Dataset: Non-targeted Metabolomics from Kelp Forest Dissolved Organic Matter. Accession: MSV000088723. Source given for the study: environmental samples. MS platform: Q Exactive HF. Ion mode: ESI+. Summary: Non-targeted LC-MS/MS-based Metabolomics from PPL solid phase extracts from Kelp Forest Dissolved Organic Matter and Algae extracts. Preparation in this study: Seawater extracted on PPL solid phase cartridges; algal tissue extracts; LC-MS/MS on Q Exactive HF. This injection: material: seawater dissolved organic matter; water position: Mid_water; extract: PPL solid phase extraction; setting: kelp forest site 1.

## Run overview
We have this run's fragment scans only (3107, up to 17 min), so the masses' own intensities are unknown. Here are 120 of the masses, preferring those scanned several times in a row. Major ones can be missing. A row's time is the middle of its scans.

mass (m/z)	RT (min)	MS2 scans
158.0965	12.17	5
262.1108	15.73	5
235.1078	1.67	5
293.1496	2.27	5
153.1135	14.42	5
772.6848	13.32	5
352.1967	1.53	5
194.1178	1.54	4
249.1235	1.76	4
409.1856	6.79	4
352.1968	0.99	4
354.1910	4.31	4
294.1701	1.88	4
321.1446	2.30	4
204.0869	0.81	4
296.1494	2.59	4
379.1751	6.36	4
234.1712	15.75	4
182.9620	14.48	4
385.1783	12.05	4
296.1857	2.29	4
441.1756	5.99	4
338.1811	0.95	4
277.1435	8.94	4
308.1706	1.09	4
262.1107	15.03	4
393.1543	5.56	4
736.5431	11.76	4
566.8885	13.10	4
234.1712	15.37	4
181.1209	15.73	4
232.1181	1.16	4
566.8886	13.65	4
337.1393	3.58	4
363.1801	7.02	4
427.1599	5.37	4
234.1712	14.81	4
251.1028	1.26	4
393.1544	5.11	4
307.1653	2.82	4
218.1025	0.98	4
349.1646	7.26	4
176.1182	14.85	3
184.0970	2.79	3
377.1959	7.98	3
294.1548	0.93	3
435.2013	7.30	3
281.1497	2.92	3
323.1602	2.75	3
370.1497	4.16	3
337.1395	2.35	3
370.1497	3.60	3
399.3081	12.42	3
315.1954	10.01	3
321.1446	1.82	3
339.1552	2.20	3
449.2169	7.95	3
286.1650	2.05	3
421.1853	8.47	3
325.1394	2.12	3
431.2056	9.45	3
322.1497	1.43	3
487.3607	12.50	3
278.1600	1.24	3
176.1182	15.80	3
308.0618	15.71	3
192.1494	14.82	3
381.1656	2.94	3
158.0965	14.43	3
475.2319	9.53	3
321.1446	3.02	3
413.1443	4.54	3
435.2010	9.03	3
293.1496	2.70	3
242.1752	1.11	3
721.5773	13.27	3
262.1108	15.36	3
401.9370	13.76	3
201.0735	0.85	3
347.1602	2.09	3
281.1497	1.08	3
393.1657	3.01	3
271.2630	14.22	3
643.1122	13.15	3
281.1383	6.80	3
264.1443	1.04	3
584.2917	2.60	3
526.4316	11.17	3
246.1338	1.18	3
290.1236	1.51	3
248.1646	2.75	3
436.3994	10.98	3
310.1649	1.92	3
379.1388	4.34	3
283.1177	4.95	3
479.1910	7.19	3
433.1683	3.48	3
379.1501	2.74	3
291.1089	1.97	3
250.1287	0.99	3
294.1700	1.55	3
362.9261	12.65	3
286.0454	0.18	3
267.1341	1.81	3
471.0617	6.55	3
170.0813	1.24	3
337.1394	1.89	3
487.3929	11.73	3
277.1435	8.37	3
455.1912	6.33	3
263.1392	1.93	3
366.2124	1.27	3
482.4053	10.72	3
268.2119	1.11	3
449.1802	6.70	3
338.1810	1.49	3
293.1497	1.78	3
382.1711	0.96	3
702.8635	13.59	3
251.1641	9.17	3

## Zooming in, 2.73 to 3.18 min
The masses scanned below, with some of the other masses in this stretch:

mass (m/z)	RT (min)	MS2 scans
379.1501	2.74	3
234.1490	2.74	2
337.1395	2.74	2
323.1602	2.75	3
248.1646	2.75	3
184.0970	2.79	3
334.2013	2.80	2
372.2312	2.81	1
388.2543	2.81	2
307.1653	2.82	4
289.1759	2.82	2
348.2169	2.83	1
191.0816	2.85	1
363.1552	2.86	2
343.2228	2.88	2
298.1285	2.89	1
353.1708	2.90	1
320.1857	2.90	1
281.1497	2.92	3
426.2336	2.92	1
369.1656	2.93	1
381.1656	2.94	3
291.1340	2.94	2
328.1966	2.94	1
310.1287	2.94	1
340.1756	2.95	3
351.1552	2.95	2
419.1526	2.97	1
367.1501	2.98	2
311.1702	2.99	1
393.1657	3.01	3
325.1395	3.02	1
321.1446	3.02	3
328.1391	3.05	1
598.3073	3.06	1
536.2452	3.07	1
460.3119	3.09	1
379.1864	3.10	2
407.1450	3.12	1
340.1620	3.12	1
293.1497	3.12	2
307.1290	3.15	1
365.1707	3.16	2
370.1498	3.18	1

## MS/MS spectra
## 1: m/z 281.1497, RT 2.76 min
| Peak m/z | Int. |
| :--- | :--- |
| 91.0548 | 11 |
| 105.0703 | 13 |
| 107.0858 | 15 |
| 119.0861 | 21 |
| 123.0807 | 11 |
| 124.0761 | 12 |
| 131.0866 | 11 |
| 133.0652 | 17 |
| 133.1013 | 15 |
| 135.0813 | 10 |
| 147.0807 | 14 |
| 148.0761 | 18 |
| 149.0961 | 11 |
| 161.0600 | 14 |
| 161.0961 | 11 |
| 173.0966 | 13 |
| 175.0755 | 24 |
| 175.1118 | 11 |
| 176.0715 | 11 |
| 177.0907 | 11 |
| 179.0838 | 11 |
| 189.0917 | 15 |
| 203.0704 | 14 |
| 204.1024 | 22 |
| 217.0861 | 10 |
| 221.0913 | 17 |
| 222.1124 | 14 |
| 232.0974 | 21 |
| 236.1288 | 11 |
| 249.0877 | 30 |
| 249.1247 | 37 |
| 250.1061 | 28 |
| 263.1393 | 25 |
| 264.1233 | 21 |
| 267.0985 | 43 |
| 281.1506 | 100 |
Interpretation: Ion formula C14H21N2O4+; adduct and structure open. Another ion of the same compound would help confirm this.
Peak formulas, by exact mass:
281.1506 = C14H21N2O4+ precursor
264.1233 = C14H18NO4+
263.1393 = C14H19N2O3+
249.1247 = C13H17N2O3+
236.1288 = C13H18NO3+
232.0974 = C13H14NO3+
222.1124 = C12H16NO3+
217.0861 = C13H13O3+
204.1024 = C12H14NO2+
203.0704 = C12H11O3+
189.0917 = C12H13O2+
177.0907 = C11H13O2+
176.0715 = C10H10NO2+
175.1118 = C12H15O+
175.0755 = C11H11O2+
173.0966 = C12H13O+
161.0961 = C11H13O+
161.0600 = C10H9O2+
149.0961 = C10H13O+
148.0761 = C9H10NO+
147.0807 = C10H11O+
135.0813 = C9H11O+
133.1013 = C10H13+
133.0652 = C9H9O+
131.0866 = C10H11+
124.0761 = C7H10NO+
123.0807 = C8H11O+
119.0861 = C9H11+
107.0858 = C8H11+
105.0703 = C8H9+
91.0548 = C7H7+

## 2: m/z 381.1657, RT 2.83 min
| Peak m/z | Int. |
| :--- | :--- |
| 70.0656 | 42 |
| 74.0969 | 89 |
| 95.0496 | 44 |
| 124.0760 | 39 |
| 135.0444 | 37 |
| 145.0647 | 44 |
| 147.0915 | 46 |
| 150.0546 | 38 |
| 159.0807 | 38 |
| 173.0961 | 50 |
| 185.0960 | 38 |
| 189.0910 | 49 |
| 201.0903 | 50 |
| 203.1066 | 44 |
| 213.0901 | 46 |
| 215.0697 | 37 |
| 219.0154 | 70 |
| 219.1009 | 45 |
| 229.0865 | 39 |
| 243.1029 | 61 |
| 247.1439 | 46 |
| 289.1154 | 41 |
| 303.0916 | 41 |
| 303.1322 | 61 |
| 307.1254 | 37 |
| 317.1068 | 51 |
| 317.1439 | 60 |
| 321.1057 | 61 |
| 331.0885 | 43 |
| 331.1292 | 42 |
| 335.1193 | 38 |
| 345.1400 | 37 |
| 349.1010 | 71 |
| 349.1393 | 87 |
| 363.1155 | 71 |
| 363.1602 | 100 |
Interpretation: Likely formula C18H24N2O7 ([M+H]+, ion C18H25N2O7+). This scan alone may not settle the call.
Peak formulas, by exact mass:
349.1393 = C17H21N2O6+
331.1292 = C17H19N2O5+
303.1322 = C13H21NO7+•
289.1154 = C12H19NO7+•
247.1439 = C14H19N2O2+
243.1029 = C15H15O3+
229.0865 = C14H13O3+
215.0697 = C13H11O3+
203.1066 = C13H15O2+
189.0910 = C12H13O2+
185.0960 = C13H13O+
173.0961 = C12H13O+
159.0807 = C11H11O+
150.0546 = C8H8NO2+
147.0915 = C9H11N2+
145.0647 = C10H9O+
135.0444 = C8H7O2+
124.0760 = C7H10NO+
95.0496 = C6H7O+
74.0969 = C4H12N+
70.0656 = C4H8N+

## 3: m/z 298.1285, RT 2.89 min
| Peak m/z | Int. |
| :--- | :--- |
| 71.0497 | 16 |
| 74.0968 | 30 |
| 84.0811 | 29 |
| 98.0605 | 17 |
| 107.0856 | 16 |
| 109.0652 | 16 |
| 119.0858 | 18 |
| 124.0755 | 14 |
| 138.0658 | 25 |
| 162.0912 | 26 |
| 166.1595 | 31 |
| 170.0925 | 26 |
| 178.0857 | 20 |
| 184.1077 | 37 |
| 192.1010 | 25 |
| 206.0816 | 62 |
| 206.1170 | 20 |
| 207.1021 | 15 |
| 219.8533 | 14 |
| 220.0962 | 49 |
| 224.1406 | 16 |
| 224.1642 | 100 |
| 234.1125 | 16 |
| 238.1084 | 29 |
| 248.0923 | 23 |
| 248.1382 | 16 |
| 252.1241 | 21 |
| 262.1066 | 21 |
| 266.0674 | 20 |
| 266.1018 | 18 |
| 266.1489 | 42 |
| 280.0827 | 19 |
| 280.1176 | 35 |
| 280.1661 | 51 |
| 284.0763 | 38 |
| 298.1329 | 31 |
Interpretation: Ion formula probably C14H20NO6+.
Peak formulas, by exact mass:
280.1176 = C14H18NO5+
266.1018 = C13H16NO5+
252.1241 = C13H18NO4+
248.0923 = C13H14NO4+
238.1084 = C12H16NO4+
234.1125 = C13H16NO3+
224.1406 = C13H20O3+•
220.0962 = C12H14NO3+
207.1021 = C12H15O3+
206.1170 = C12H16NO2+
206.0816 = C11H12NO3+
178.0857 = C10H12NO2+
166.1595 = C11H20N+
162.0912 = C10H12NO+
124.0755 = C7H10NO+
119.0858 = C9H11+
109.0652 = C7H9O+
107.0856 = C8H11+
98.0605 = C5H8NO+
84.0811 = C5H10N+
74.0968 = C4H12N+
71.0497 = C4H7O+

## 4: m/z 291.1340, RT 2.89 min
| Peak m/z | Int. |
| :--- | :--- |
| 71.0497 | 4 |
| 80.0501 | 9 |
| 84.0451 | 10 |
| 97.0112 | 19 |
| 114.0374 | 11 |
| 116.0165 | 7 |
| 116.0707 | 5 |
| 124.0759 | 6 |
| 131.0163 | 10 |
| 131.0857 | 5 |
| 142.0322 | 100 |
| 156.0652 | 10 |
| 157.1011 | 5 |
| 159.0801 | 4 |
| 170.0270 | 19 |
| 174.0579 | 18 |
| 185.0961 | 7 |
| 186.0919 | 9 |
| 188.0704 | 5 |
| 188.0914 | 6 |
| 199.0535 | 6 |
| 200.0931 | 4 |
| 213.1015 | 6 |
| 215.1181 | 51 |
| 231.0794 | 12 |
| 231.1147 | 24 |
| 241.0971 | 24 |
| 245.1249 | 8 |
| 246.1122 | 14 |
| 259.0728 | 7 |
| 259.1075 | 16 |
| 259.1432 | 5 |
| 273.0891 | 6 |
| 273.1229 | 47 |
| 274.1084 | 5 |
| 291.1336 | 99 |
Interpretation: Ion formula probably C15H19N2O4+.

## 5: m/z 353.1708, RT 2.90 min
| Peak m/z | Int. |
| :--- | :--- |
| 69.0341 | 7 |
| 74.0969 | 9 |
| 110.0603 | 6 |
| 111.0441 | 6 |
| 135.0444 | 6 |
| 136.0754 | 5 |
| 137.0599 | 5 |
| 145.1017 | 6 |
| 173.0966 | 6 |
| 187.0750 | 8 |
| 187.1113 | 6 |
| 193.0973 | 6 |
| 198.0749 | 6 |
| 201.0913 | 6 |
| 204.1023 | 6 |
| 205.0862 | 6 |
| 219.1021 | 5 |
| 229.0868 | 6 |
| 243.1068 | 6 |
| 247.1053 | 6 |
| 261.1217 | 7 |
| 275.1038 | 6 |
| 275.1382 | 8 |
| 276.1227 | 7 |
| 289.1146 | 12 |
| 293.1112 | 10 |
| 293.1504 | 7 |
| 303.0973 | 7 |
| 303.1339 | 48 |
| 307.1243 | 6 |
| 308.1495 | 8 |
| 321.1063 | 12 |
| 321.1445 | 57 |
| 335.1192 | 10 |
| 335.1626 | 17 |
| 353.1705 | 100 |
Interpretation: Ion formula probably C17H25N2O6+.
Peak formulas, by exact mass:
353.1705 = C17H25N2O6+ precursor
321.1445 = C16H21N2O5+
308.1495 = C16H22NO5+
303.1339 = C16H19N2O4+
293.1504 = C15H21N2O4+
276.1227 = C15H18NO4+
275.1038 = C14H15N2O4+
229.0868 = C14H13O3+
219.1021 = C13H15O3+
205.0862 = C12H13O3+
204.1023 = C12H14NO2+
201.0913 = C13H13O2+
193.0973 = C10H13N2O2+
187.1113 = C13H15O+
187.0750 = C12H11O2+
173.0966 = C12H13O+
145.1017 = C11H13+
137.0599 = C8H9O2+
136.0754 = C8H10NO+
135.0444 = C8H7O2+
111.0441 = C6H7O2+
110.0603 = C6H8NO+
74.0969 = C4H12N+
69.0341 = C4H5O+

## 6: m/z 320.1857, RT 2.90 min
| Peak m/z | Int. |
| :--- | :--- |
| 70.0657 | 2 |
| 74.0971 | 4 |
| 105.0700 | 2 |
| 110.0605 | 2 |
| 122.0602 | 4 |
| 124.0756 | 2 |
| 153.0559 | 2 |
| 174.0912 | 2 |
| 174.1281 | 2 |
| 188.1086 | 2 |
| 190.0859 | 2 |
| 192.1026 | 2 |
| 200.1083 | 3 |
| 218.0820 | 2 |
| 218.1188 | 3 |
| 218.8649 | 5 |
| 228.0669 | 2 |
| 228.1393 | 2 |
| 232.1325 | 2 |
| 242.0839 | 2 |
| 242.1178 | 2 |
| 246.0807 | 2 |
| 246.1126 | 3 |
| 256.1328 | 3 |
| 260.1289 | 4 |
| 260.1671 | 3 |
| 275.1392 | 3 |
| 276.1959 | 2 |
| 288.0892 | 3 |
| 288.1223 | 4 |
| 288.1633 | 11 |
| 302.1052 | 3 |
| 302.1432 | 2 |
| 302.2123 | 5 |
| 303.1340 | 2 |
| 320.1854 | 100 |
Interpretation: Likely formula C18H25NO4 ([M+H]+, ion C18H26NO4+).

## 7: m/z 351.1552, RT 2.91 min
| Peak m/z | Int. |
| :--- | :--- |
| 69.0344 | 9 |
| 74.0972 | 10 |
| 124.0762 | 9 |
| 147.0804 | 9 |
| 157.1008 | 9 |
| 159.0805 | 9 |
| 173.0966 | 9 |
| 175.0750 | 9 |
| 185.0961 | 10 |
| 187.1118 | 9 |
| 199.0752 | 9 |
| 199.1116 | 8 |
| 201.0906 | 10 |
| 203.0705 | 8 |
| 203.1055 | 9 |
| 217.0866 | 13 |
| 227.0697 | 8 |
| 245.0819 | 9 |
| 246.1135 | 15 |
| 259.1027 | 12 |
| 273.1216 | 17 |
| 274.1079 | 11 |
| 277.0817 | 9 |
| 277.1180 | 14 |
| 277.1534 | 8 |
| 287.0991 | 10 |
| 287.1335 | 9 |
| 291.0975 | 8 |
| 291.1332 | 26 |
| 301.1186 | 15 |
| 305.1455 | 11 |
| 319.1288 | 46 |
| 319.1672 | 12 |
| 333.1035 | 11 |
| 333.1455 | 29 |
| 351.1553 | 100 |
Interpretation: Likely formula C17H22N2O6 ([M+H]+, ion C17H23N2O6+). This scan alone may not settle the call.
Peak formulas, by exact mass:
351.1553 = C17H23N2O6+ precursor
333.1455 = C17H21N2O5+
319.1288 = C16H19N2O5+
301.1186 = C16H17N2O4+
291.0975 = C14H15N2O5+
277.1180 = C14H17N2O4+
277.0817 = C13H13N2O5+
274.1079 = C15H16NO4+
273.1216 = C12H19NO6+•
246.1135 = C14H16NO3+
245.0819 = C14H13O4+
227.0697 = C14H11O3+
217.0866 = C13H13O3+
203.0705 = C12H11O3+
201.0906 = C13H13O2+
199.1116 = C14H15O+
199.0752 = C13H11O2+
187.1118 = C13H15O+
185.0961 = C13H13O+
175.0750 = C11H11O2+
173.0966 = C12H13O+
159.0805 = C11H11O+
157.1008 = C12H13+
147.0804 = C10H11O+
124.0762 = C7H10NO+
74.0972 = C4H12N+
69.0344 = C4H5O+

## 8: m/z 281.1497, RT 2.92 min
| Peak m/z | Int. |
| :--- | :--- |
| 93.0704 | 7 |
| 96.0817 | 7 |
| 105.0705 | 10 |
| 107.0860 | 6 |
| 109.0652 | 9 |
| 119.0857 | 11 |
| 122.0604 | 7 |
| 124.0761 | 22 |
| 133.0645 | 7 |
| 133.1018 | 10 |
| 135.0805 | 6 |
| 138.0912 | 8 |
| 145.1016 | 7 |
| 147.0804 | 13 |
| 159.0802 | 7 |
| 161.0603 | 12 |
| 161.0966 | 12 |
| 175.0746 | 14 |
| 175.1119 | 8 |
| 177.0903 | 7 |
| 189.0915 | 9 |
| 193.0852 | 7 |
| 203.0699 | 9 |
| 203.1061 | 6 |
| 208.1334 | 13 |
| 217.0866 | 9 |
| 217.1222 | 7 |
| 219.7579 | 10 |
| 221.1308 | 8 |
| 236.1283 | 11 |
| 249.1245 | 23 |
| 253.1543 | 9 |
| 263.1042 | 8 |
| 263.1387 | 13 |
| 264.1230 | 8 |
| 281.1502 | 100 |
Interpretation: Ion formula probably C14H21N2O4+. This scan alone may not settle the call.
Peak formulas, by exact mass:
281.1502 = C14H21N2O4+ precursor
264.1230 = C14H18NO4+
263.1387 = C14H19N2O3+
253.1543 = C13H21N2O3+
249.1245 = C13H17N2O3+
236.1283 = C13H18NO3+
217.0866 = C13H13O3+
208.1334 = C12H18NO2+
203.1061 = C13H15O2+
203.0699 = C12H11O3+
189.0915 = C12H13O2+
177.0903 = C11H13O2+
175.1119 = C12H15O+
161.0966 = C11H13O+
161.0603 = C10H9O2+
159.0802 = C11H11O+
147.0804 = C10H11O+
145.1016 = C11H13+
138.0912 = C8H12NO+
135.0805 = C9H11O+
133.1018 = C10H13+
133.0645 = C9H9O+
124.0761 = C7H10NO+
122.0604 = C7H8NO+
119.0857 = C9H11+
109.0652 = C7H9O+
107.0860 = C8H11+
105.0705 = C8H9+
96.0817 = C6H10N+
93.0704 = C7H9+

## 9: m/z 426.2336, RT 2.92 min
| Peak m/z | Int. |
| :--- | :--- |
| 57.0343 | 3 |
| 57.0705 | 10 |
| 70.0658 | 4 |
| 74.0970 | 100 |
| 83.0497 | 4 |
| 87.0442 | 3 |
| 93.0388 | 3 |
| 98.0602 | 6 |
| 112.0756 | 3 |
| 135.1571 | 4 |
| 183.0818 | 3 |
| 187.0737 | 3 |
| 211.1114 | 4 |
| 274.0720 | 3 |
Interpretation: By mass alone: 98.0602 C5H8NO+, 74.0970 C4H12N+.

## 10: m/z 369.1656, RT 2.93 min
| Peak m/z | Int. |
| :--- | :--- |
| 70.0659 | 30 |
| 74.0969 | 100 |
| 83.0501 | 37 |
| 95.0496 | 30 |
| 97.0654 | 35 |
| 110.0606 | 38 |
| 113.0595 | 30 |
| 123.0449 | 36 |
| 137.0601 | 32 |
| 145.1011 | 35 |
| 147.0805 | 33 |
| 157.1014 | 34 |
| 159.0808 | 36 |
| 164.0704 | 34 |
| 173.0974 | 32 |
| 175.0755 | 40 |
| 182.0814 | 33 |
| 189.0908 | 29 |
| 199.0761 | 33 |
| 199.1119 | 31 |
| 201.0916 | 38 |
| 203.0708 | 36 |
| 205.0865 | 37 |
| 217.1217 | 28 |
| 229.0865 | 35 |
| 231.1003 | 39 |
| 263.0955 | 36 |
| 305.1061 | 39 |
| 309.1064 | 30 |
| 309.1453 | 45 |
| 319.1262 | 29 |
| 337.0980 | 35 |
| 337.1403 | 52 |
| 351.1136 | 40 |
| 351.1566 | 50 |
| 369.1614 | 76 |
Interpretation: Ion formula probably C17H25N2O7+.
Peak formulas, by exact mass:
351.1566 = C17H23N2O6+
337.1403 = C16H21N2O6+
309.1453 = C15H21N2O5+
229.0865 = C14H13O3+
217.1217 = C14H17O2+
205.0865 = C12H13O3+
203.0708 = C12H11O3+
201.0916 = C13H13O2+
199.1119 = C14H15O+
199.0761 = C13H11O2+
189.0908 = C12H13O2+
182.0814 = C9H12NO3+
175.0755 = C11H11O2+
164.0704 = C9H10NO2+
159.0808 = C11H11O+
157.1014 = C12H13+
147.0805 = C10H11O+
145.1011 = C11H13+
137.0601 = C8H9O2+
123.0449 = C7H7O2+
113.0595 = C6H9O2+
110.0606 = C6H8NO+
97.0654 = C6H9O+
95.0496 = C6H7O+
83.0501 = C5H7O+
74.0969 = C4H12N+
70.0659 = C4H8N+

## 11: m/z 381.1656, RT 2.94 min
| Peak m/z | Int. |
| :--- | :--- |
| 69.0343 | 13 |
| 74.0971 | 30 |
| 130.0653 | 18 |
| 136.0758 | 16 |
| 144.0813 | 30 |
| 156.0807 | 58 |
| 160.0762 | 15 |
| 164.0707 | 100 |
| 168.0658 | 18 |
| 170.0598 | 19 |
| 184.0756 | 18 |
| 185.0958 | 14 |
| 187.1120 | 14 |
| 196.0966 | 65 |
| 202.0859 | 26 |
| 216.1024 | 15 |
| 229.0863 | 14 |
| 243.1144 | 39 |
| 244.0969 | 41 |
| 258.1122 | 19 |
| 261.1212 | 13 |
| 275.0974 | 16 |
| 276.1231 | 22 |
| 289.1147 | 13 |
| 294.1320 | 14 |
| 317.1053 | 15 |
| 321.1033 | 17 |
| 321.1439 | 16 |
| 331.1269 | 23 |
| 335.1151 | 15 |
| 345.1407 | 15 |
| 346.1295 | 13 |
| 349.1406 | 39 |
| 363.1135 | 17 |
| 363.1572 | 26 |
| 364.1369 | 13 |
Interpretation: Neutral losses: CH4O to 349.1406, H2O + NH3 to 346.1295, C2H4O2 to 321.1439. Formula candidates: C18H25N2O7+ 0.90. If right, neutral C18H24N2O7, [M+H]+. Under C18H25N2O7+: peaks explained: 349.1406 C17H21N2O6+, 346.1295 C18H20NO6+, 276.1231 C15H18NO4+, 258.1122 C15H16NO3+, 244.0969 C14H14NO3+, 229.0863 C14H13O3+, 216.1024 C13H14NO2+, 202.0859 C12H12NO2+, 196.0966 C10H14NO3+, 187.1120 C13H15O+, 185.0958 C13H13O+, 184.0756 C12H10NO+, 170.0598 C11H8NO+, 168.0658 C8H10NO3+, 164.0707 C9H10NO2+, 160.0762 C10H10NO+, 156.0807 C11H10N+, 144.0813 C10H10N+, 136.0758 C8H10NO+, 130.0653 C9H8N+, 74.0971 C4H12N+, 69.0343 C4H5O+.

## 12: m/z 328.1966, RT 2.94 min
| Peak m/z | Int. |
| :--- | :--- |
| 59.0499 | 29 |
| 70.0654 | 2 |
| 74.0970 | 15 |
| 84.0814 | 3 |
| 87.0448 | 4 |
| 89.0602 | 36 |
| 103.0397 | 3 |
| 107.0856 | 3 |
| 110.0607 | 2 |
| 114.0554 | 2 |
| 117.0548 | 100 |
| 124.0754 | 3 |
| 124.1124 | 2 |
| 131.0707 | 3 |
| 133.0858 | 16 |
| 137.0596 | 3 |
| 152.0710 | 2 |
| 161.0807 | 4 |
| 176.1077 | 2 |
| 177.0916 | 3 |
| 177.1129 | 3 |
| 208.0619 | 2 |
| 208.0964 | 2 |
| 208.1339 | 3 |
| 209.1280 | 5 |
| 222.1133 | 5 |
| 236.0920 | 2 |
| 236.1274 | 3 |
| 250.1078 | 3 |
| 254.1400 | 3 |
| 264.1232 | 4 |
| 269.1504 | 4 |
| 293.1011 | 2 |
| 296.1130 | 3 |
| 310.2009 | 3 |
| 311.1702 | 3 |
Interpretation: Likely formula C13H26O8 ([M+NH4]+, ion C13H30NO8+). Likely class: Carboxylic acids and derivatives.
Peak formulas, by exact mass:
133.0858 = C6H13O3+
117.0548 = C5H9O3+
89.0602 = C4H9O2+
87.0448 = C4H7O2+
59.0499 = C3H7O+
Chance of each structure for C13H26O8 [M+NH4]+:
COC(=O)COCCOCCOCCOCCOCCO (0.23)
other (0.77)

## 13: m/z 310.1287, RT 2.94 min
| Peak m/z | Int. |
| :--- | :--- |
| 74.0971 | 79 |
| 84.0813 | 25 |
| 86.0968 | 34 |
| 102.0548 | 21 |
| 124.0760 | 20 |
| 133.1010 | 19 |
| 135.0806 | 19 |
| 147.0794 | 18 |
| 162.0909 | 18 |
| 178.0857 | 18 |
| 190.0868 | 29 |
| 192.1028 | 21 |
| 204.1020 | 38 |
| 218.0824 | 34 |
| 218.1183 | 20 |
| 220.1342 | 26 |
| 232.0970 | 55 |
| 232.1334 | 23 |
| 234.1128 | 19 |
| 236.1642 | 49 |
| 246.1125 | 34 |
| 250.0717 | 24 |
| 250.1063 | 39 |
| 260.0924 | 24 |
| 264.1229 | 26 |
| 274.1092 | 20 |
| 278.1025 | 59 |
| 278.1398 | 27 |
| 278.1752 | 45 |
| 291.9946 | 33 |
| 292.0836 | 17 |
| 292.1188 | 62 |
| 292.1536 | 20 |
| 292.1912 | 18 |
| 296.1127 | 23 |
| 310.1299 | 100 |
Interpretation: Likely formula C15H19NO6 ([M+H]+, ion C15H20NO6+).
Peak formulas, by exact mass:
310.1299 = C15H20NO6+ precursor
296.1127 = C14H18NO6+
292.1188 = C15H18NO5+
278.1025 = C14H16NO5+
264.1229 = C14H18NO4+
260.0924 = C14H14NO4+
250.0717 = C12H12NO5+
246.1125 = C14H16NO3+
234.1128 = C13H16NO3+
232.1334 = C14H18NO2+
232.0970 = C13H14NO3+
220.1342 = C13H18NO2+
218.1183 = C13H16NO2+
218.0824 = C12H12NO3+
204.1020 = C12H14NO2+
192.1028 = C11H14NO2+
190.0868 = C11H12NO2+
178.0857 = C10H12NO2+
162.0909 = C10H12NO+
135.0806 = C9H11O+
133.1010 = C10H13+
124.0760 = C7H10NO+
102.0548 = C4H8NO2+
86.0968 = C5H12N+
84.0813 = C5H10N+
74.0971 = C4H12N+
Chance of each structure for C15H19NO6 [M+H]+:
COc1cc(C=CCNC(CCC(=O)O)C(=O)O)ccc1O (0.50)
other (0.50)

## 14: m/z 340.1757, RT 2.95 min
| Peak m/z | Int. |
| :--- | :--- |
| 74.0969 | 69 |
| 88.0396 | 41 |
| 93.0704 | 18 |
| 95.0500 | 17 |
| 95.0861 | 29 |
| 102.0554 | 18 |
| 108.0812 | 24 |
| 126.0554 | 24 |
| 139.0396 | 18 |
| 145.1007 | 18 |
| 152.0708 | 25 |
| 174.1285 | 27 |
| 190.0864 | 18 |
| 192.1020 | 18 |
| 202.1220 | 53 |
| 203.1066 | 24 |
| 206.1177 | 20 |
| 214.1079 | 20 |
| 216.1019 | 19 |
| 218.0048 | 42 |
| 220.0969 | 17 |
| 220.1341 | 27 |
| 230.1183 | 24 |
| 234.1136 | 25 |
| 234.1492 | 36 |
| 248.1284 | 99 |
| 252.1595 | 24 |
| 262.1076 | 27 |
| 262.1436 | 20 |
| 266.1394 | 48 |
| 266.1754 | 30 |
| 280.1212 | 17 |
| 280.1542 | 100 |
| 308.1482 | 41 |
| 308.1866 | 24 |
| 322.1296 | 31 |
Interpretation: Neutral losses: C2H4O2 to 280.1542, C2H2O3 to 266.1754. Formula candidates: C17H26NO6+ 0.73. Under C17H26NO6+: assigned product ions: 280.1542 C15H22NO4+, 266.1754 C15H24NO3+, 266.1394 C14H20NO4+, 262.1436 C15H20NO3+, 262.1076 C14H16NO4+, 252.1595 C14H22NO3+, 248.1284 C14H18NO3+, 234.1492 C14H20NO2+, 234.1136 C13H16NO3+, 230.1183 C14H16NO2+, 220.1341 C13H18NO2+, 220.0969 C12H14NO3+, 214.1079 C10H16NO4+, 206.1177 C12H16NO2+, 203.1066 C13H15O2+, 202.1220 C13H16NO+, 192.1020 C11H14NO2+, 190.0864 C11H12NO2+, 174.1285 C12H16N+, 152.0708 C8H10NO2+, 145.1007 C11H13+, 139.0396 C7H7O3+, 95.0861 C7H11+, 95.0500 C6H7O+, 93.0704 C7H9+.

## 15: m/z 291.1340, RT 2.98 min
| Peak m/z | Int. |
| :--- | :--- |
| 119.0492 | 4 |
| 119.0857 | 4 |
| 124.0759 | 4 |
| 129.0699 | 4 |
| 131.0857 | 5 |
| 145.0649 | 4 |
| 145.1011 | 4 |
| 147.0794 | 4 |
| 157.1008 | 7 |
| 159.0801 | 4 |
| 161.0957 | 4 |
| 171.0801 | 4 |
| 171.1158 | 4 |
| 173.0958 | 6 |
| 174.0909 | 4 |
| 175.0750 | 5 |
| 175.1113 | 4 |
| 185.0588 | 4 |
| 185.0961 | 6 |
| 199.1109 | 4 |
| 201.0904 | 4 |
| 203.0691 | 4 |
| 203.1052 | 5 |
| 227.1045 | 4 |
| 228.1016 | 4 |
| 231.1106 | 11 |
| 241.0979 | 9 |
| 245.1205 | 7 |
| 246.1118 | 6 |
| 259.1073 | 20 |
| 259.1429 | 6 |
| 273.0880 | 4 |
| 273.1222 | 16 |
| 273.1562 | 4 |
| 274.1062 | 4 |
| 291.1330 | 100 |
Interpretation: Likely formula C15H18N2O4 ([M+H]+, ion C15H19N2O4+).
Peak formulas, by exact mass:
291.1330 = C15H19N2O4+ precursor
259.1073 = C14H15N2O3+
241.0979 = C14H13N2O2+
228.1016 = C14H14NO2+
201.0904 = C13H13O2+
185.0961 = C13H13O+
175.1113 = C12H15O+
175.0750 = C11H11O2+
174.0909 = C11H12NO+
173.0958 = C12H13O+
171.0801 = C12H11O+
161.0957 = C11H13O+
159.0801 = C11H11O+
157.1008 = C12H13+
145.1011 = C11H13+
145.0649 = C10H9O+
131.0857 = C10H11+
129.0699 = C10H9+
124.0759 = C7H10NO+
119.0857 = C9H11+
119.0492 = C8H7O+

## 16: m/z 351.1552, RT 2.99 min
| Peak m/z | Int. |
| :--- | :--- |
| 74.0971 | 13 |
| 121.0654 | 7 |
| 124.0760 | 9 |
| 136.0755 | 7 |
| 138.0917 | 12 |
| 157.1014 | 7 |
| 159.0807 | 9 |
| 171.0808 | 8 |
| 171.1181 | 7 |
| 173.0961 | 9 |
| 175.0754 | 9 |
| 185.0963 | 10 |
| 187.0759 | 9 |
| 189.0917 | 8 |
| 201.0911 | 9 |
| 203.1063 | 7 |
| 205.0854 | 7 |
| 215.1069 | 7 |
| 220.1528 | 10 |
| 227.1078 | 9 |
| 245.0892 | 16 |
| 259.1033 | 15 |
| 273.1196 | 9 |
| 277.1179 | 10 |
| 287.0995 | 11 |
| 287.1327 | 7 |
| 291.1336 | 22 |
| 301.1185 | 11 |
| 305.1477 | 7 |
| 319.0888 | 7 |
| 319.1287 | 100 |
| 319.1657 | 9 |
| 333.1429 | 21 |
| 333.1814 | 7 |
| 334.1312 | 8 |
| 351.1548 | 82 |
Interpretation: Ion formula probably C17H23N2O6+. This scan alone may not settle the call.
Peak formulas, by exact mass:
351.1548 = C17H23N2O6+ precursor
319.1287 = C16H19N2O5+
301.1185 = C16H17N2O4+
291.1336 = C15H19N2O4+
277.1179 = C14H17N2O4+
245.0892 = C10H15NO6+•
227.1078 = C15H15O2+
215.1069 = C14H15O2+
205.0854 = C12H13O3+
203.1063 = C13H15O2+
201.0911 = C13H13O2+
189.0917 = C12H13O2+
187.0759 = C12H11O2+
185.0963 = C13H13O+
175.0754 = C11H11O2+
173.0961 = C12H13O+
171.1181 = C13H15+
171.0808 = C12H11O+
159.0807 = C11H11O+
157.1014 = C12H13+
138.0917 = C8H12NO+
136.0755 = C8H10NO+
124.0760 = C7H10NO+
121.0654 = C8H9O+
74.0971 = C4H12N+

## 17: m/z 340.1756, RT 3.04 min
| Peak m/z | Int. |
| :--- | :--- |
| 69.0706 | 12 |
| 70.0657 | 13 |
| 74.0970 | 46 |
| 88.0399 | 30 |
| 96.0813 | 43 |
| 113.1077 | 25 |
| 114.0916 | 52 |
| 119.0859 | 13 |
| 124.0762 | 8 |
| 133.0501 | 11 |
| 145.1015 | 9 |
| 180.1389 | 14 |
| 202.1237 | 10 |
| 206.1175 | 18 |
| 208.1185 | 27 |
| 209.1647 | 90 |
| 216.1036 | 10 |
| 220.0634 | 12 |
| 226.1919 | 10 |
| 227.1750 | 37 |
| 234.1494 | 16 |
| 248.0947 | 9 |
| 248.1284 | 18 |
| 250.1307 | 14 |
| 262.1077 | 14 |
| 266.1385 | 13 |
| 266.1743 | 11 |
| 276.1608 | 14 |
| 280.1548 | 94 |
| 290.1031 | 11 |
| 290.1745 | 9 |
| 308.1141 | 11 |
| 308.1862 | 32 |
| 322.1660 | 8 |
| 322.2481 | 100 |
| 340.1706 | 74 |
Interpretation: Neutral losses: C2H4O2 to 280.1548, CH2O2 + H2O to 276.1608. By mass alone: 145.1015 C11H13+, 133.0501 C5H9O4+, 124.0762 C7H10NO+, 119.0859 C9H11+, 114.0916 C6H12NO+, 113.1077 C6H13N2+, 96.0813 C6H10N+, 88.0399 C3H6NO2+, 74.0970 C4H12N+, 70.0657 C4H8N+.

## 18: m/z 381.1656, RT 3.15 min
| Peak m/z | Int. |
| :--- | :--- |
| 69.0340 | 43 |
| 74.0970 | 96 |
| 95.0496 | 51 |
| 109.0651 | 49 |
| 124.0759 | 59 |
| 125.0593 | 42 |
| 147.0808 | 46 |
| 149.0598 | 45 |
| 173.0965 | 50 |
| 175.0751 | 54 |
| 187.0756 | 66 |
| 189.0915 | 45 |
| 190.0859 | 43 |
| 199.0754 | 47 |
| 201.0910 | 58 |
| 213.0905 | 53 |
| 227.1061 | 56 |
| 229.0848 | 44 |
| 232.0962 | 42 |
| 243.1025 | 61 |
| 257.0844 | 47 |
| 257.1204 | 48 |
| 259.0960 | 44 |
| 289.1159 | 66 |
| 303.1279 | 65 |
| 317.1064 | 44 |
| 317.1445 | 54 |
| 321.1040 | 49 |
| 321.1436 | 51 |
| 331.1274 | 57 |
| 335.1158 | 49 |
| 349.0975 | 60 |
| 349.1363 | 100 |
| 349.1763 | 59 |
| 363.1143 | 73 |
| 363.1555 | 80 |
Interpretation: Likely formula C18H24N2O7 ([M+H]+, ion C18H25N2O7+). This scan alone may not settle the call.
Peak formulas, by exact mass:
363.1555 = C18H23N2O6+
289.1159 = C12H19NO7+•
259.0960 = C15H15O4+
243.1025 = C15H15O3+
232.0962 = C13H14NO3+
227.1061 = C15H15O2+
213.0905 = C14H13O2+
201.0910 = C13H13O2+
199.0754 = C13H11O2+
190.0859 = C11H12NO2+
189.0915 = C12H13O2+
187.0756 = C12H11O2+
175.0751 = C11H11O2+
173.0965 = C12H13O+
149.0598 = C9H9O2+
147.0808 = C10H11O+
125.0593 = C7H9O2+
124.0759 = C7H10NO+
109.0651 = C7H9O+
95.0496 = C6H7O+
74.0970 = C4H12N+
69.0340 = C4H5O+

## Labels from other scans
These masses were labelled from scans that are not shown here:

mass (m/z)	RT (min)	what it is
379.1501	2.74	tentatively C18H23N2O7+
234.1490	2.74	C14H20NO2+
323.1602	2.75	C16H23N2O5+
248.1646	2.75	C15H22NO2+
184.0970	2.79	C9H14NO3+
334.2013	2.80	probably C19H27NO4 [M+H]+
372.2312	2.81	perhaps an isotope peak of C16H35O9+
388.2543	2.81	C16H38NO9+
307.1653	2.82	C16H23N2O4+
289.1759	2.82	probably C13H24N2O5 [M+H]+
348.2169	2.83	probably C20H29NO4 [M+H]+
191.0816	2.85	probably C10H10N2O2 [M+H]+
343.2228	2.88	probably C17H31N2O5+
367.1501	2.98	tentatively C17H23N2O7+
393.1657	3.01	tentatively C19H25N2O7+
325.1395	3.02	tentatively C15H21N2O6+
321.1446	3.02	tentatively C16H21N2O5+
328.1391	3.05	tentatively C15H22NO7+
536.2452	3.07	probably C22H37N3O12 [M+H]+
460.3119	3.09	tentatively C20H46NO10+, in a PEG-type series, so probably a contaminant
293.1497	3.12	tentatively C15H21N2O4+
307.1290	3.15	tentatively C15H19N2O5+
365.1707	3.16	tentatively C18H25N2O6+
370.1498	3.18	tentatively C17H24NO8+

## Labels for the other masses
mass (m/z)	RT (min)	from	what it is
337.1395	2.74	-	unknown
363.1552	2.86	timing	probably [M+H-H2O]+ of the molecule that gives 381.1656 (C18H24N2O7)
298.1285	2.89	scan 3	tentatively C14H20NO6+
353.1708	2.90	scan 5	tentatively C17H25N2O6+
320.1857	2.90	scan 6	probably C18H25NO4 [M+H]+
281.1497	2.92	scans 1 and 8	probably C14H21N2O4+
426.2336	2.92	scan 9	unknown
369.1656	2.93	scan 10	tentatively C17H25N2O7+
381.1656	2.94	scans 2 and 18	probably C18H24N2O7 [M+H]+
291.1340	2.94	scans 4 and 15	probably C15H18N2O4 [M+H]+
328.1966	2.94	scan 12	probably C13H26O8 [M+NH4]+, in a PEG-type series, so probably a contaminant
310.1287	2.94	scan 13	probably C15H19NO6 [M+H]+
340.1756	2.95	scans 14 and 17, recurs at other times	unknown (perhaps background, or a peak's tail)
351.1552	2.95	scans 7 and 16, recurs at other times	probably C17H22N2O6 [M+H]+ (perhaps background, or a peak's tail)
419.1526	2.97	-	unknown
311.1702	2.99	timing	probably [M+H]+ of the molecule that gives 328.1966 (C13H26O8), in a PEG-type series, so probably a contaminant
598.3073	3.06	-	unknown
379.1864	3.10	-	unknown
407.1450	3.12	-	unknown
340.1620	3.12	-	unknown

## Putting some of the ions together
- At 2.94 min, 2 masses probably come from one molecule, C18H24N2O7: 381.1656 [M+H]+ and 363.1552 [M+H-H2O]+.
- At 2.94 min, 2 masses probably come from one molecule, C13H26O8, in a PEG-type series, so probably a contaminant: 328.1966 [M+NH4]+ and 311.1702 [M+H]+.